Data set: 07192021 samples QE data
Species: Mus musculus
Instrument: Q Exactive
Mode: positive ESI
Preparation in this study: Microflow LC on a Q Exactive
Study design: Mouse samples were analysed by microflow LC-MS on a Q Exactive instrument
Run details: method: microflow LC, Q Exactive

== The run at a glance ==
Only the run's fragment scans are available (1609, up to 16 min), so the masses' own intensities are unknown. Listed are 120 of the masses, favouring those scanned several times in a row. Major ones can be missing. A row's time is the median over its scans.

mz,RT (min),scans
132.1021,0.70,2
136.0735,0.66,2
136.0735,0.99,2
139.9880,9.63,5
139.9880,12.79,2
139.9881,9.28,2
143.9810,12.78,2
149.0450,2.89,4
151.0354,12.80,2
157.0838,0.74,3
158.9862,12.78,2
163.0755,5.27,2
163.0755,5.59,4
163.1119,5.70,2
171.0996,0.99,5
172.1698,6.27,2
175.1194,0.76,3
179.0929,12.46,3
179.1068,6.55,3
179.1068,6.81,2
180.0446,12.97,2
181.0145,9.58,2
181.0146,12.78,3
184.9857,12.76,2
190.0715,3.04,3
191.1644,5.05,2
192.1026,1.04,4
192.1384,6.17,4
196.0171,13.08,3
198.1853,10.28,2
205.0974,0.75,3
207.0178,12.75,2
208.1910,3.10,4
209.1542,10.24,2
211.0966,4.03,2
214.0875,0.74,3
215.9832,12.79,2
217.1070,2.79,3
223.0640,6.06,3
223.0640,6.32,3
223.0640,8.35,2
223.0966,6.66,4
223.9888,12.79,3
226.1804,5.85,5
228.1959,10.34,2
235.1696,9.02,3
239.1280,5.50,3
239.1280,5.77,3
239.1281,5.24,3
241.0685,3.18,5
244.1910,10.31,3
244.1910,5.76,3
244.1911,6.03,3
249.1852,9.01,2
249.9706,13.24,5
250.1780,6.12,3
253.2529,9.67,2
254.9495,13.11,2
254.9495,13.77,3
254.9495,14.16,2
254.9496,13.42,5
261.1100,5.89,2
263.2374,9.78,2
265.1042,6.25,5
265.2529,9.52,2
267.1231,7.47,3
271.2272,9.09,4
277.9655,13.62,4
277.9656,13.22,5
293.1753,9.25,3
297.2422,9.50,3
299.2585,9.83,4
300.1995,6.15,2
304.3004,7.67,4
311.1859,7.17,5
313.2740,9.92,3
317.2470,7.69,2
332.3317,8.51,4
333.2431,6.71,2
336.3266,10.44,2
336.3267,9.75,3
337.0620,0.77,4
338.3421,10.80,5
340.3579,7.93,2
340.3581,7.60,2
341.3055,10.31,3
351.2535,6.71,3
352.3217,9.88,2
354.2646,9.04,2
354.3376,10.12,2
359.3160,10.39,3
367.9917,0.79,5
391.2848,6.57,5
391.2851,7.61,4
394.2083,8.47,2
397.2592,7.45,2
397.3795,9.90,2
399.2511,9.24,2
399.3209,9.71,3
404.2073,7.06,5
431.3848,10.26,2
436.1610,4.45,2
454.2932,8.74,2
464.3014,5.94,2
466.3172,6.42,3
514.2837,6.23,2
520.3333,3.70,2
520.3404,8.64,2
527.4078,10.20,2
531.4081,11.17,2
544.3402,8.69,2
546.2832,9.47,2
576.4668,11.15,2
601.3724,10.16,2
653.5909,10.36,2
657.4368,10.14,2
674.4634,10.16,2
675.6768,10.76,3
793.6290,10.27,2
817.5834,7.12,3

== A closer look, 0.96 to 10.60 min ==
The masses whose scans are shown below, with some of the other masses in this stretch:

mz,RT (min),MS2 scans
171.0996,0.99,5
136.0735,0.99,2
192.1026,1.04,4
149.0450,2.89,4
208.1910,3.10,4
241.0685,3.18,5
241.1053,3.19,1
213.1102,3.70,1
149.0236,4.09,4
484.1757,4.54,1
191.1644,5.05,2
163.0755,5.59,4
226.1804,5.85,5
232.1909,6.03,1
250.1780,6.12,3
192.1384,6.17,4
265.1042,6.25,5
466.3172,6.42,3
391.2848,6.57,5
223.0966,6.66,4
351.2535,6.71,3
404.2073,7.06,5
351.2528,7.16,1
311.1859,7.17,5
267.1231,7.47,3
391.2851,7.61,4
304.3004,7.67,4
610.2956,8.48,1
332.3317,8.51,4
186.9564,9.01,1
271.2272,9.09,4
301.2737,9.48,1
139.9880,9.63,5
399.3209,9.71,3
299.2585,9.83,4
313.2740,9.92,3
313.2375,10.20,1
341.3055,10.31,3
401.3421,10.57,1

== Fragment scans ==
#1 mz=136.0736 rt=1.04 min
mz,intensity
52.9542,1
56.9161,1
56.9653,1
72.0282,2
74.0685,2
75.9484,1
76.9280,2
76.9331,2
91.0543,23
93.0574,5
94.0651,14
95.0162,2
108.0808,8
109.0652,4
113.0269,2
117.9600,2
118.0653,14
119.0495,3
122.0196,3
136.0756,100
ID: The ion is C8H10NO+.
Assigned peaks: m/z 91.0543 C7H7+ (CH3NO lost) | m/z 94.0651 C6H8N+ (C2H2O lost) | m/z 108.0808 C7H10N+ (CO lost) | m/z 109.0652 C7H9O+ (HCN lost) | m/z 118.0653 C8H8N+ (H2O lost) | m/z 119.0495 C8H7O+ (NH3 lost) | m/z 136.0756 C8H10NO+ precursor

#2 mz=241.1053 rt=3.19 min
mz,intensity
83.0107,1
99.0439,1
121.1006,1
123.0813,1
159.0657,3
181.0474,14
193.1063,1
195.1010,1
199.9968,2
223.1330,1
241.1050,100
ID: C10H18NaO5+; most likely C10H18O5 as [M+Na]+. No structure assigned.
Assigned peaks: m/z 83.0107 C2H4NaO2+ (C8H14O3 lost) | m/z 99.0439 C5H7O2+ (C5H11NaO3 lost) | m/z 121.1006 C9H13+ | m/z 123.0813 C8H11O+ | m/z 159.0657 C7H11O4+ (C3H7NaO lost) | m/z 181.0474 C7H10NaO4+ (C3H8O lost) | m/z 193.1063 C8H17O5+ (C2HNa lost) | m/z 241.1050 C10H18NaO5+ precursor

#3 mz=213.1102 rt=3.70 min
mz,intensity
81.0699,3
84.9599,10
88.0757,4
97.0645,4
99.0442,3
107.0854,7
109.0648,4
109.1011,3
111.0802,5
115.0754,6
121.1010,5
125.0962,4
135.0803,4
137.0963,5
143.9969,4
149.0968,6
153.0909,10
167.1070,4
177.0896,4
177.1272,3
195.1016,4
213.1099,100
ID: Neutral losses: 2 H2O to 177.0896. By mass alone: 135.0803 C9H11O+, 121.1010 C9H13+, 115.0754 C6H11O2+, 111.0802 C7H11O+, 109.1011 C8H13+, 109.0648 C7H9O+, 107.0854 C8H11+, 97.0645 C6H9O+, 88.0757 C4H10NO+, 81.0699 C6H9+.

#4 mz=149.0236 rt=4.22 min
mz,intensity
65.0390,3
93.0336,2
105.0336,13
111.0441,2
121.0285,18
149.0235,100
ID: The ion is C8H5O3+.
Assigned peaks: m/z 65.0390 C5H5+ (C3O3 lost) | m/z 93.0336 C6H5O+ (C2O2 lost) | m/z 105.0336 C7H5O+ (CO2 lost) | m/z 121.0285 C7H5O2+ (CO lost) | m/z 149.0235 C8H5O3+ precursor

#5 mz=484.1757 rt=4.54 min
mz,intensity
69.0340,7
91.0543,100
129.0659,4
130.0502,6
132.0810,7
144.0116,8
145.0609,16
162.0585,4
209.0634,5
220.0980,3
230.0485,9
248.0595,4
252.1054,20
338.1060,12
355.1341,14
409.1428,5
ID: C21H30N3O8S+; most likely C21H29N3O8S as [M+H]+. No structure assigned.
Assigned peaks: m/z 69.0340 C4H5O+ | m/z 91.0543 C7H7+ | m/z 129.0659 C5H9N2O2+ | m/z 130.0502 C5H8NO3+ | m/z 132.0810 C9H10N+ | m/z 144.0116 C5H6NO2S+ | m/z 145.0609 C5H9N2O3+ | m/z 209.0634 C11H13O2S+ | m/z 230.0485 C9H12NO4S+ | m/z 248.0595 C9H14NO5S+ | m/z 252.1054 C13H18NO2S+ | m/z 338.1060 C16H20NO5S+ (C5H10N2O3 lost) | m/z 409.1428 C19H25N2O6S+ (C2H5NO2 lost)
Possible structures for C21H29N3O8S [M+H]+ (probability): 0.32 CC(CSCC(NC(=O)CCC(N)C(=O)O)C(=O)NCC(=O)O)C(=O)OCc1ccccc1 | 0.12 CC(CC(=O)OCc1ccccc1)SCC(NC(=O)CCC(N)C(=O)O)C(=O)NCC(=O)O (in silico) | 0.56 other

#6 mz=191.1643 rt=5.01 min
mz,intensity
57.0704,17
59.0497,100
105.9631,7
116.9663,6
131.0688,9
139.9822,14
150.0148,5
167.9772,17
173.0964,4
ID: C10H23O3+; most likely C10H22O3 as [M+H]+. No structure assigned.
Assigned peaks: m/z 57.0704 C4H9+ (C6H14O3 lost) | m/z 59.0497 C3H7O+ (C7H16O2 lost)
Possible structures for C10H22O3 [M+H]+ (probability): 0.21 1-(1-butoxypropan-2-yloxy)propan-2-ol, CCCCOCC(C)OCC(C)O | 0.05 3-(3-butoxypropoxy)propan-1-ol, CCCCOCCCOCCCO (in silico) | 0.04 2-(2-butoxypropoxy)propan-1-ol, CCCCOC(C)COC(C)CO | 0.70 other

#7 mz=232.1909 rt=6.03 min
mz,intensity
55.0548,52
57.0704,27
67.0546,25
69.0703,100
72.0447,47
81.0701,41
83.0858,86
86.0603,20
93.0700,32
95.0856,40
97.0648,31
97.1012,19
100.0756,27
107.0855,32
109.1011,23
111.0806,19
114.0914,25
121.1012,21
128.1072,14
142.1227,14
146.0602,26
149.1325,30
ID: C12H26NO3+; most likely C12H25NO3 as [M+H]+. No structure assigned.
Assigned peaks: m/z 55.0548 C4H7+ (C8H19NO3 lost) | m/z 57.0704 C4H9+ (C8H17NO3 lost) | m/z 67.0546 C5H7+ | m/z 69.0703 C5H9+ (C7H17NO3 lost) | m/z 72.0447 C3H6NO+ (C9H20O2 lost) | m/z 81.0701 C6H9+ | m/z 83.0858 C6H11+ (C6H15NO3 lost) | m/z 86.0603 C4H8NO+ (C8H18O2 lost) | m/z 93.0700 C7H9+ | m/z 95.0856 C7H11+ | m/z 97.0648 C6H9O+ | m/z 97.1012 C7H13+ (C5H13NO3 lost) | m/z 100.0756 C5H10NO+ (C7H16O2 lost) | m/z 107.0855 C8H11+ | m/z 109.1011 C8H13+ | m/z 111.0806 C7H11O+ | m/z 114.0914 C6H12NO+ (C6H14O2 lost) | m/z 121.1012 C9H13+ | m/z 128.1072 C7H14NO+ (C5H12O2 lost) | m/z 142.1227 C8H16NO+ (C4H10O2 lost) | m/z 149.1325 C11H17+

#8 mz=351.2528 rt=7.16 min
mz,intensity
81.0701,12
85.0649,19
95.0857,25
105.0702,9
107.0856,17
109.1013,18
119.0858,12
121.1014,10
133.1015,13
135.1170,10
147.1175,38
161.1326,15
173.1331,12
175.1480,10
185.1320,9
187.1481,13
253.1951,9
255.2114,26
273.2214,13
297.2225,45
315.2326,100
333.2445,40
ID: C21H35O4+; most likely C21H34O4 as [M+H]+. No structure assigned.
Assigned peaks: m/z 81.0701 C6H9+ | m/z 85.0649 C5H9O+ | m/z 95.0857 C7H11+ | m/z 105.0702 C8H9+ | m/z 107.0856 C8H11+ | m/z 109.1013 C8H13+ | m/z 119.0858 C9H11+ | m/z 121.1014 C9H13+ | m/z 133.1015 C10H13+ | m/z 135.1170 C10H15+ | m/z 147.1175 C11H15+ | m/z 161.1326 C12H17+ (C9H18O4 lost) | m/z 173.1331 C13H17+ (C8H18O4 lost) | m/z 175.1480 C13H19+ (C8H16O4 lost) | m/z 185.1320 C14H17+ | m/z 187.1481 C14H19+ (C7H16O4 lost) | m/z 253.1951 C19H25+ | m/z 255.2114 C19H27+ | m/z 273.2214 C19H29O+ (C2H6O3 lost) | m/z 297.2225 C21H29O+ (3 H2O lost) | m/z 315.2326 C21H31O2+ (2 H2O lost)

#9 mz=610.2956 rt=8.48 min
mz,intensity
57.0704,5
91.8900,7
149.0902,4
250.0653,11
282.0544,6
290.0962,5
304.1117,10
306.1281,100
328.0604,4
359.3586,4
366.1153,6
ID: Tentative formulas, best first: C33H44N3O6S+, score 0.31.

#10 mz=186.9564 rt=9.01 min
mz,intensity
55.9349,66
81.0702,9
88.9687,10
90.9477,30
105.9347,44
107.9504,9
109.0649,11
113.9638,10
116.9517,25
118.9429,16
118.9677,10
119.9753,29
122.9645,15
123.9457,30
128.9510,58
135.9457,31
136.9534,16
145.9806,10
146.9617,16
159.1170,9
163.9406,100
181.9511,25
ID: Reads as inorganic or metal-containing ion.

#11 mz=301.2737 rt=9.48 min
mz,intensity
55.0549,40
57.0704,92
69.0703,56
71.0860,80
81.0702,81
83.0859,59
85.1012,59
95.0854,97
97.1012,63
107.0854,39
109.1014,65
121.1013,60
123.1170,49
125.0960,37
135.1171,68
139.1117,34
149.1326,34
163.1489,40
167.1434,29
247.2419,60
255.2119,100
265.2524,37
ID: C18H37O3+; most likely C18H36O3 as [M+H]+. No structure assigned.
Assigned peaks: m/z 55.0549 C4H7+ | m/z 57.0704 C4H9+ | m/z 69.0703 C5H9+ | m/z 71.0860 C5H11+ | m/z 81.0702 C6H9+ | m/z 83.0859 C6H11+ | m/z 85.1012 C6H13+ | m/z 95.0854 C7H11+ | m/z 97.1012 C7H13+ | m/z 107.0854 C8H11+ | m/z 109.1014 C8H13+ | m/z 121.1013 C9H13+ | m/z 123.1170 C9H15+ | m/z 125.0960 C8H13O+ | m/z 135.1171 C10H15+ | m/z 139.1117 C9H15O+ | m/z 149.1326 C11H17+ | m/z 163.1489 C12H19+ | m/z 247.2419 C18H31+ (3 H2O lost) | m/z 265.2524 C18H33O+ (2 H2O lost)

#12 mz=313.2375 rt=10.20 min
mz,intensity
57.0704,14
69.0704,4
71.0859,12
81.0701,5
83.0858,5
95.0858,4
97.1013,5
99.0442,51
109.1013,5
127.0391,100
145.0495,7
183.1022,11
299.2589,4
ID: C18H33O4+; most likely C18H32O4 as [M+H]+. No structure assigned.
Assigned peaks: m/z 57.0704 C4H9+ | m/z 69.0704 C5H9+ | m/z 71.0859 C5H11+ | m/z 81.0701 C6H9+ | m/z 83.0858 C6H11+ | m/z 95.0858 C7H11+ | m/z 97.1013 C7H13+ | m/z 99.0442 C5H7O2+ | m/z 109.1013 C8H13+ | m/z 127.0391 C6H7O3+ (C12H26O lost) | m/z 145.0495 C6H9O4+ (C12H24 lost) | m/z 183.1022 C10H15O3+ (C8H18O lost)

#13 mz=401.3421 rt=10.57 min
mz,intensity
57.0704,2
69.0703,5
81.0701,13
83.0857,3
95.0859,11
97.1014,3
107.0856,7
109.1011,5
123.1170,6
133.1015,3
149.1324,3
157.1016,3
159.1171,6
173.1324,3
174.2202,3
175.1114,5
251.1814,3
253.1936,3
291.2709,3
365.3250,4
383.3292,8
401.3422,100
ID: Likely 7-Oxocholesterol, CC(C)CCCC(C)C1CCC2C3C(=O)C=C4CC(O)CCC4(C)C3CCC12C or a close isomer (C27H44O2, [M+H]+).
Assigned peaks: m/z 57.0704 C4H9+ | m/z 69.0703 C5H9+ | m/z 81.0701 C6H9+ | m/z 83.0857 C6H11+ | m/z 95.0859 C7H11+ | m/z 97.1014 C7H13+ | m/z 107.0856 C8H11+ | m/z 109.1011 C8H13+ | m/z 123.1170 C9H15+ | m/z 133.1015 C10H13+ | m/z 149.1324 C11H17+ | m/z 157.1016 C12H13+ | m/z 159.1171 C12H15+ | m/z 173.1324 C13H17+ | m/z 175.1114 C12H15O+ | m/z 401.3422 C27H45O2+ precursor
Possible structures for C27H44O2 [M+H]+ (probability): 0.44 7-Oxocholesterol, CC(C)CCCC(C)C1CCC2C3C(=O)C=C4CC(O)CCC4(C)C3CCC12C | 0.06 CC(C)CCCC(C)C1CCC2C3C(=O)C4OC45CCCCC5(C)C3CCC12C | 0.04 7-Dehydrocholesterol 5,6-oxide, CC(C)CCCC(C)C1CCC2C3=CC4OC45CC(O)CCC5(C)C3CCC21C | 0.46 other

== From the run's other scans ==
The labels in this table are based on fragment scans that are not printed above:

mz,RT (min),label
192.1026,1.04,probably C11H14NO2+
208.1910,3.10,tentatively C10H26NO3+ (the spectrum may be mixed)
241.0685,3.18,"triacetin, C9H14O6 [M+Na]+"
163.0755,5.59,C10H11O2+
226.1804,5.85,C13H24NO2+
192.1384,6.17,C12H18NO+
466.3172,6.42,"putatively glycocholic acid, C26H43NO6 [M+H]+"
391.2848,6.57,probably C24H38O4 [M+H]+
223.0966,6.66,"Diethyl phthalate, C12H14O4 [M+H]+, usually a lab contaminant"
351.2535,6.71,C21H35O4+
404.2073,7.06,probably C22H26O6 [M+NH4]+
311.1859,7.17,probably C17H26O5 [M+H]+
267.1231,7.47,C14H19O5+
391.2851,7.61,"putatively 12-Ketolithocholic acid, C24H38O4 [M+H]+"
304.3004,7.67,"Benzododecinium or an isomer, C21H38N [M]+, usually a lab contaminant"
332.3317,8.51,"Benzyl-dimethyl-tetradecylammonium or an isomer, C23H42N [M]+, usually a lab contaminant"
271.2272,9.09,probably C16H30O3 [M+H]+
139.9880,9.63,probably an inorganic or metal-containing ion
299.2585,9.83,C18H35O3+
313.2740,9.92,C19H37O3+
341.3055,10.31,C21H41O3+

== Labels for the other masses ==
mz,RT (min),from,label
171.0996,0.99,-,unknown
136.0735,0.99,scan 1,C8H10NO+
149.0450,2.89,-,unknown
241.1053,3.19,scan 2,probably C10H18O5 [M+Na]+
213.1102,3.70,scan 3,unknown
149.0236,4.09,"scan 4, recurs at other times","C8H5O3+ (perhaps background, or a peak's tail)"
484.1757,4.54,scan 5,probably C21H29N3O8S [M+H]+
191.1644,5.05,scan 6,probably C10H22O3 [M+H]+
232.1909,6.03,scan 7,probably C12H25NO3 [M+H]+
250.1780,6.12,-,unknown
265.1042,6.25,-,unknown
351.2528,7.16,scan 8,probably C21H34O4 [M+H]+
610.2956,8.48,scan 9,unknown
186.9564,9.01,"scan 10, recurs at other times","probably an inorganic or metal-containing ion (perhaps background, or a peak's tail)"
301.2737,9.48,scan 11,probably C18H36O3 [M+H]+
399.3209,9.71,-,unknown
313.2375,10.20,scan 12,probably C18H32O4 [M+H]+
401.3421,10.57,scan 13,"likely 7-Oxocholesterol or an isomer, C27H44O2 [M+H]+"